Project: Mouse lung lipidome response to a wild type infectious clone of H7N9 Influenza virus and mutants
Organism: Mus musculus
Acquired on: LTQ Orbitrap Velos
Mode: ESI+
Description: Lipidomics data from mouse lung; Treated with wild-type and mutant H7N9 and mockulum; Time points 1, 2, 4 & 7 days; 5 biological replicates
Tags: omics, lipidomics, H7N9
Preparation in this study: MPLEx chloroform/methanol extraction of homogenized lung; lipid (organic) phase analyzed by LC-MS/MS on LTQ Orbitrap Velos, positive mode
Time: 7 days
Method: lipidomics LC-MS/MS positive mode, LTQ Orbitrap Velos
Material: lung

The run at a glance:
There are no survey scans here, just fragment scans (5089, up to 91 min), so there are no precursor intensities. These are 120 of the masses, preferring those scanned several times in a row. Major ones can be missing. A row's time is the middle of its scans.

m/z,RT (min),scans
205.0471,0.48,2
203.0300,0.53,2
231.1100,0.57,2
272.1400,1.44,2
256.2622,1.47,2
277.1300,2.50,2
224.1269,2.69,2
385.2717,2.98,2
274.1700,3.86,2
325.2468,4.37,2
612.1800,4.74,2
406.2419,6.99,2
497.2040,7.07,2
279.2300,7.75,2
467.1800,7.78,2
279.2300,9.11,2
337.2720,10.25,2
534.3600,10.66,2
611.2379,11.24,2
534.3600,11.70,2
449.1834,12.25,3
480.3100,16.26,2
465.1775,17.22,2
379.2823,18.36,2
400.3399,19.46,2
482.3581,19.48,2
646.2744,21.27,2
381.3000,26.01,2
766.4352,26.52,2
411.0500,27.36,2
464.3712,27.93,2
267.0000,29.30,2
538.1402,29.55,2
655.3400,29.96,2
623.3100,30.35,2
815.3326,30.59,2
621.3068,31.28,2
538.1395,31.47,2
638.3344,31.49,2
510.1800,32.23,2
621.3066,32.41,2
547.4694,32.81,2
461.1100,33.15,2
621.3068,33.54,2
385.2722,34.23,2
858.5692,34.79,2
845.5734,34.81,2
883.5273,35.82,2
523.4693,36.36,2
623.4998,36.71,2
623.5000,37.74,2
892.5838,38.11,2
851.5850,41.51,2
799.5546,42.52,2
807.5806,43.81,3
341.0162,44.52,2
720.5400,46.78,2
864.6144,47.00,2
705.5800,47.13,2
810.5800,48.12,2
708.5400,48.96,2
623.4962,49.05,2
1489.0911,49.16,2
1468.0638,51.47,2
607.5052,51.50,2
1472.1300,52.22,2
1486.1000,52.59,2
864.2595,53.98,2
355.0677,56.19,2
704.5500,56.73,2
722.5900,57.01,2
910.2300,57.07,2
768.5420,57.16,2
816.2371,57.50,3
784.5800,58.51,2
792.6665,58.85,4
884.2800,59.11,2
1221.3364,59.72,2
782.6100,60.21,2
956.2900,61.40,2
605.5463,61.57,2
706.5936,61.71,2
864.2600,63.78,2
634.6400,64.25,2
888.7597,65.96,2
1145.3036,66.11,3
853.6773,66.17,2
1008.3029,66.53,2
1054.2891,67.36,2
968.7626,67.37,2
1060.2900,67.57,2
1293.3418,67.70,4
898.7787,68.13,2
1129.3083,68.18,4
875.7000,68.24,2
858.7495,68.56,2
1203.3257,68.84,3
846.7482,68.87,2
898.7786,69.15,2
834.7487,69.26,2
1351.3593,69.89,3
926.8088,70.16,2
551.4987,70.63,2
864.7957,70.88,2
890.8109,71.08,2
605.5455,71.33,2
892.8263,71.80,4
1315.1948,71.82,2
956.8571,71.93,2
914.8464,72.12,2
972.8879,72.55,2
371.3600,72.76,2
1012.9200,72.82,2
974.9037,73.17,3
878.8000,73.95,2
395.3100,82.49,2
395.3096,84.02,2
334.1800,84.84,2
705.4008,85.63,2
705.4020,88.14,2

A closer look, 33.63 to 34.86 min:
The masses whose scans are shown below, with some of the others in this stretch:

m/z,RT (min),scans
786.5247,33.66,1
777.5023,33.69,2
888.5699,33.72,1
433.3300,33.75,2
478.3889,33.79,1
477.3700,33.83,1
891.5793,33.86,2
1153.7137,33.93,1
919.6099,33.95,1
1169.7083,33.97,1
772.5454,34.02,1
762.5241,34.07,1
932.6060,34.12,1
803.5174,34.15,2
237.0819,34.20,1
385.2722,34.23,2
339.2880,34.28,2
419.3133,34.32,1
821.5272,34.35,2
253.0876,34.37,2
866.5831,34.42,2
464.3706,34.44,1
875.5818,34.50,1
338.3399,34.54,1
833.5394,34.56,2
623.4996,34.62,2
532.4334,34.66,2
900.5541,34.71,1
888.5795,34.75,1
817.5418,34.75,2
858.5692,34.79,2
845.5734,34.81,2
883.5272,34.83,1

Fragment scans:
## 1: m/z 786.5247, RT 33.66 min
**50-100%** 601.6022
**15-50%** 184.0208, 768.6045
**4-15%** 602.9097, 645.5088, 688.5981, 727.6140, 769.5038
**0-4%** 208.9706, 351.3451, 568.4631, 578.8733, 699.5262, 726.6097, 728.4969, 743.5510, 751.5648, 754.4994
Tentative composition C42H77NO10P+. A better scan would help confirm this. Much of the strong signal is not assigned to this ion.

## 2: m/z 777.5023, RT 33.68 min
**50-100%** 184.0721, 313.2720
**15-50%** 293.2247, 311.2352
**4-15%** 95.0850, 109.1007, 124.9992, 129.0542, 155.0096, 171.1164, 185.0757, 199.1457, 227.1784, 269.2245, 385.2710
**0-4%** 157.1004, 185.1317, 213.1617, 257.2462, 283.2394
Small ions: 171.1164 C13H15+, 109.1007 C8H13+, 95.0850 C7H11+.

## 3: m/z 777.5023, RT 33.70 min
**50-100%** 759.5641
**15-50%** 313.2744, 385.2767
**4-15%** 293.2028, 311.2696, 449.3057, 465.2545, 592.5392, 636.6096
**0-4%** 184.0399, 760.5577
Tentative composition C44H74O9P+. A better scan would help confirm this. Much of the strong signal is not assigned to this ion.

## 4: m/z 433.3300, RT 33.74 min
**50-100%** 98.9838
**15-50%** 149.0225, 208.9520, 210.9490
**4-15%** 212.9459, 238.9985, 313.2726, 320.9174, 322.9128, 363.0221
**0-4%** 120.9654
Tentative composition C27H45O4+. Much of the strong signal is not assigned to this ion.

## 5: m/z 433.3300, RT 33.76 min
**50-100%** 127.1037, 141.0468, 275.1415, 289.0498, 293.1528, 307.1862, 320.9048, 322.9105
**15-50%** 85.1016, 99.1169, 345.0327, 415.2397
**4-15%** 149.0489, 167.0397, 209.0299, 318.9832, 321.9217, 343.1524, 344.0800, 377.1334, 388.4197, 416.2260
Tentative composition C27H45O4+. A better scan would help confirm this. Much of the strong signal is not assigned to this ion.

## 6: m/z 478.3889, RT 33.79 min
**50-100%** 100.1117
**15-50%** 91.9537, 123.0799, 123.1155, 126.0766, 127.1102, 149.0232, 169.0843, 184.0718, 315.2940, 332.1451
Small ions: 123.1155 C9H15+, 123.0799 C8H11O+, 100.1117 C6H14N+. Formula candidates: C26H56NO4S+, score 0.16.

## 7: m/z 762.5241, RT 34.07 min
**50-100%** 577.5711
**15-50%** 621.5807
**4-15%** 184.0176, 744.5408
Likely formula C40H76NO10P ([M+H]+, ion C40H77NO10P+). Likely class: Glycerophospholipids. A better scan would help confirm this.

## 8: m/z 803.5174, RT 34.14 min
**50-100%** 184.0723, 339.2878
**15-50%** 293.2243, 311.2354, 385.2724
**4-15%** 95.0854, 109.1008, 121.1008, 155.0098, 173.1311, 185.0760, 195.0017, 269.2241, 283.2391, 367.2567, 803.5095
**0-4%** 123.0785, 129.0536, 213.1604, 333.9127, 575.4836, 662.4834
Small ions: 121.1008 C9H13+, 109.1008 C8H13+.

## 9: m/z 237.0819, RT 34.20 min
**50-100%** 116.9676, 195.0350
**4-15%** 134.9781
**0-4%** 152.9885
Likely inorganic or metal-containing ion.

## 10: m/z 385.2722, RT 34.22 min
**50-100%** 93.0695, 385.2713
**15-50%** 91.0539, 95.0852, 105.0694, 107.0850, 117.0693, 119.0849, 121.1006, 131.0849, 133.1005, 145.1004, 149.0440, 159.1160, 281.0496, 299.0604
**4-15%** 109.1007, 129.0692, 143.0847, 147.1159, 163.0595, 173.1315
Small ions: 173.1315 C13H17+, 159.1160 C12H15+, 147.1159 C11H15+, 145.1004 C11H13+, 143.0847 C11H11+, 133.1005 C10H13+, 131.0849 C10H11+, 129.0692 C10H9+, 121.1006 C9H13+, 119.0849 C9H11+, 117.0693 C9H9+, 109.1007 C8H13+, 107.0850 C8H11+, 105.0694 C8H9+, 95.0852 C7H11+, 93.0695 C7H9+, 91.0539 C7H7+. Possible markers: 91.0539 (benzyl or tropylium).

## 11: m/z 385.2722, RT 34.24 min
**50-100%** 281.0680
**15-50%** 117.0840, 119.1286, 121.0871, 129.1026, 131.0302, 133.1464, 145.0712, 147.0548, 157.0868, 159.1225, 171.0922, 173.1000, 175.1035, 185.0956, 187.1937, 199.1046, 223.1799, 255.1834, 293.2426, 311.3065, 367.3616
Small ions: 159.1225 C6H15N4O+, 119.1286 C4H15N4+.

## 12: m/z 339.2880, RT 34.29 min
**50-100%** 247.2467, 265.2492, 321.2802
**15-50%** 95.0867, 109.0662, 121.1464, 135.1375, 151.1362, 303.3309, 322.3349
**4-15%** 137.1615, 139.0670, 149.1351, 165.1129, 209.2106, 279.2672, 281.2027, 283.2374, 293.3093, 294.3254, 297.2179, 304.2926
Tentative composition C21H39O3+. Much of the strong signal is not assigned to this ion.

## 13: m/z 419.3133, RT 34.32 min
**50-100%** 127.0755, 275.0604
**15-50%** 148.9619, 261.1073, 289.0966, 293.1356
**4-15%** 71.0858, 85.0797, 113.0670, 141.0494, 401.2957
Ion formula C26H43O4+; adduct and structure open. A better scan would help confirm this. Much of the strong signal is not assigned to this ion.

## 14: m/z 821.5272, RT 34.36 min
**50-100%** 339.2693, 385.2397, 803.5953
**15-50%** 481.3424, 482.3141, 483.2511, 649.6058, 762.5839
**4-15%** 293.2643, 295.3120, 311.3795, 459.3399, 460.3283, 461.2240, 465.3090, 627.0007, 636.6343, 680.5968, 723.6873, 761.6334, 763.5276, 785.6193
Tentative composition C46H78O10P+. A better scan would help confirm this.

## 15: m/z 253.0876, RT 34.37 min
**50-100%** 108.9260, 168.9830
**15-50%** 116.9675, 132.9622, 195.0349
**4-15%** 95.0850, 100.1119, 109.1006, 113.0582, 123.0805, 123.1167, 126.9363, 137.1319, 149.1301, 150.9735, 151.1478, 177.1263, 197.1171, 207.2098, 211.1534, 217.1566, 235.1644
Small ions: 123.1167 C9H15+, 123.0805 C8H11O+, 109.1006 C8H13+, 95.0850 C7H11+.

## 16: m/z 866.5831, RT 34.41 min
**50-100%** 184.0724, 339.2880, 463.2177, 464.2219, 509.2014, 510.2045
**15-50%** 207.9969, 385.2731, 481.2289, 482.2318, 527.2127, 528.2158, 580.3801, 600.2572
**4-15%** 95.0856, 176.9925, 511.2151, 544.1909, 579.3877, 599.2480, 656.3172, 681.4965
A weak lead: PS 42:5, C48H84NO10P, [M+H]+.

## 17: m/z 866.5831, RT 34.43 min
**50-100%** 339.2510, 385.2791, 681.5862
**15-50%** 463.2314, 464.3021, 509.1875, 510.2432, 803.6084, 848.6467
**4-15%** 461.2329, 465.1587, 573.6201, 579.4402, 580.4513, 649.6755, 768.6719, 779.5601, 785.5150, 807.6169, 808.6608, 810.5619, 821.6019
A weak lead: PS 42:5, C48H84NO10P, [M+H]+.
Peak formulas, by exact mass: m/z 339.2510 C20H35O4+; m/z 464.3021 C27H45O4P+•; m/z 510.2432 C22H41NO10P+; m/z 579.4402 C38H59O4+; m/z 785.5150 C42H76NO10P+•; m/z 810.5619 C45H81NO9P+ (C3H4O lost)

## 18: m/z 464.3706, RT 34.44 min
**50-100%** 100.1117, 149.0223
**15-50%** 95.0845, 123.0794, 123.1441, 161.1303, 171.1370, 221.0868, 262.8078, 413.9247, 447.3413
Small ions: 100.1117 C6H14N+, 95.0845 C7H11+.

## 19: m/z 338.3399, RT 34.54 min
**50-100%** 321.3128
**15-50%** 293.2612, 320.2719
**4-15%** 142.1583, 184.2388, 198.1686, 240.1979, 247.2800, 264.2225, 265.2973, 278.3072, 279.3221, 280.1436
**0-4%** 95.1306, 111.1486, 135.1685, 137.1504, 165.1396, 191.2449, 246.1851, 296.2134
Tentative composition C22H44NO+.
Peak formulas, by exact mass: m/z 142.1583 C9H20N+ (C13H24O lost); m/z 321.3128 C22H41O+ (NH3 lost)

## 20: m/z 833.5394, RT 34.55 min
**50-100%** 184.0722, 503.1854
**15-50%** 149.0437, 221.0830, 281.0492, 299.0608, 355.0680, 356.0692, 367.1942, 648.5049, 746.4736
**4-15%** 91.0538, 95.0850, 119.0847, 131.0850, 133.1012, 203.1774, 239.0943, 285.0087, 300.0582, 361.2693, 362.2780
Small ions: 133.1012 C10H13+, 131.0850 C10H11+, 119.0847 C9H11+, 95.0850 C7H11+, 91.0538 C7H7+.

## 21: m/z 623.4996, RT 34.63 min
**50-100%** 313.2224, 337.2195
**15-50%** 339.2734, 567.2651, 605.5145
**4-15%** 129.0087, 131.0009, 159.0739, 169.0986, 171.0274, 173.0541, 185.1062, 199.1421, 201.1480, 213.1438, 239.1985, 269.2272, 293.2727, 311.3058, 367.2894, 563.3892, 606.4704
Ion formula C41H67O4+; adduct and structure open. A better scan would help confirm this.

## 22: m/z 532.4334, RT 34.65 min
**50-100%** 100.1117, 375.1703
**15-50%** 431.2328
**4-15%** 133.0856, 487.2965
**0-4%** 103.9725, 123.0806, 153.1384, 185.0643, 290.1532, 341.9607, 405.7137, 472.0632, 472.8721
Tentative composition C33H58NO4+. A better scan would help confirm this. Much of the strong signal is not assigned to this ion.

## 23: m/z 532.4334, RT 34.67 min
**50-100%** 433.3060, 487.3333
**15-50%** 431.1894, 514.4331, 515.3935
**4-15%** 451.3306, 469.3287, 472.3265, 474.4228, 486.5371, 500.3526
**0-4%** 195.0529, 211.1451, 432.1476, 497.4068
Tentative composition C33H58NO4+. A better scan would help confirm this. Much of the strong signal is not assigned to this ion.

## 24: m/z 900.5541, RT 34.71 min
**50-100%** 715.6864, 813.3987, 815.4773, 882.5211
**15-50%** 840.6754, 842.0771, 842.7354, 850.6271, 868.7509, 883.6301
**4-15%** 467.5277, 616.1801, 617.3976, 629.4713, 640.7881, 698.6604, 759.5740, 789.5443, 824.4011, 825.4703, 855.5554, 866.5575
Tentative composition C47H83NO13P+. This ion alone may not settle the call. Much of the strong signal is not assigned to this ion.

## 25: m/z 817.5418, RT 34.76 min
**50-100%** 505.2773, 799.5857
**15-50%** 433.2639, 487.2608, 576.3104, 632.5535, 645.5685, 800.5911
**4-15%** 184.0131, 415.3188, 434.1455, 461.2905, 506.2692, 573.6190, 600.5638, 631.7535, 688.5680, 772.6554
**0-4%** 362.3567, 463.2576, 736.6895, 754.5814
Tentative composition C48H73N4O7+. This ion alone may not settle the call.

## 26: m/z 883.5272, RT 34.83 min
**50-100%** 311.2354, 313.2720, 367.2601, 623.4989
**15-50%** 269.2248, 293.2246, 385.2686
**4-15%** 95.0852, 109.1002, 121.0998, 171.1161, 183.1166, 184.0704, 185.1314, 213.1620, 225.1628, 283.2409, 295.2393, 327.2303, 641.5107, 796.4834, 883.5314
[M+H]+ of PI 38:6, C47H79O13P.
Peak formulas, by exact mass: m/z 95.0852 C7H11+; m/z 109.1002 C8H13+; m/z 121.0998 C9H13+; m/z 171.1161 C13H15+; m/z 183.1166 C14H15+; m/z 185.1314 C14H17+; m/z 213.1620 C16H21+; m/z 225.1628 C17H21+; m/z 269.2248 C20H29+; m/z 283.2409 C21H31+; m/z 293.2246 C22H29+; m/z 311.2354 C22H31O+; m/z 313.2720 C19H37O3+; m/z 327.2303 C22H31O2+; m/z 385.2686 C18H42O6P+; m/z 796.4834 C43H73O11P+•; m/z 883.5314 precursor

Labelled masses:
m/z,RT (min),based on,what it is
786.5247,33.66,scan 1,tentatively C42H77NO10P+ (the spectrum may be mixed)
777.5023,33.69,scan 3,tentatively C44H74O9P+ (the spectrum may be mixed)
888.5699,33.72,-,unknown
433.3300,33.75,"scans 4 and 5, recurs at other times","tentatively C27H45O4+ (the spectrum may be mixed) (perhaps background, or a peak's tail)"
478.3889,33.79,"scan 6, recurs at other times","unknown (perhaps background, or a peak's tail)"
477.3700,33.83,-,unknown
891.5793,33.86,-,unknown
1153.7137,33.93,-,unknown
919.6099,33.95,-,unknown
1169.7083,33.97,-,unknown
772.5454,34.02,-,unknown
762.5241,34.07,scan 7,probably C40H76NO10P [M+H]+
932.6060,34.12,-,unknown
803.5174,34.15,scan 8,unknown
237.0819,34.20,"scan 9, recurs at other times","probably an inorganic or metal-containing ion (perhaps background, or a peak's tail)"
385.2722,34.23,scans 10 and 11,unknown
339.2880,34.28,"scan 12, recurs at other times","tentatively C21H39O3+ (the spectrum may be mixed) (perhaps background, or a peak's tail)"
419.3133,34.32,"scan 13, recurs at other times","probably C26H43O4+ (the spectrum may be mixed) (perhaps background, or a peak's tail)"
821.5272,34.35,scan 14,tentatively C46H78O10P+
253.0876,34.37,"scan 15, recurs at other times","unknown (perhaps background, or a peak's tail)"
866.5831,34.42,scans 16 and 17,"tentatively PS 42:5, C48H84NO10P [M+H]+"
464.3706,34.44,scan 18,unknown
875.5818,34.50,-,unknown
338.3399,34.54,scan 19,tentatively C22H44NO+
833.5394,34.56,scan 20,unknown
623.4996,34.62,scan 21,probably C41H67O4+
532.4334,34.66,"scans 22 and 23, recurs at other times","tentatively C33H58NO4+ (the spectrum may be mixed) (perhaps background, or a peak's tail)"
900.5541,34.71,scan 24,tentatively C47H83NO13P+ (the spectrum may be mixed)
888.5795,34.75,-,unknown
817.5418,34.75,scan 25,tentatively C48H73N4O7+
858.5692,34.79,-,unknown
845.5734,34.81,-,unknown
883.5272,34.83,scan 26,"PI 38:6, C47H79O13P [M+H]+"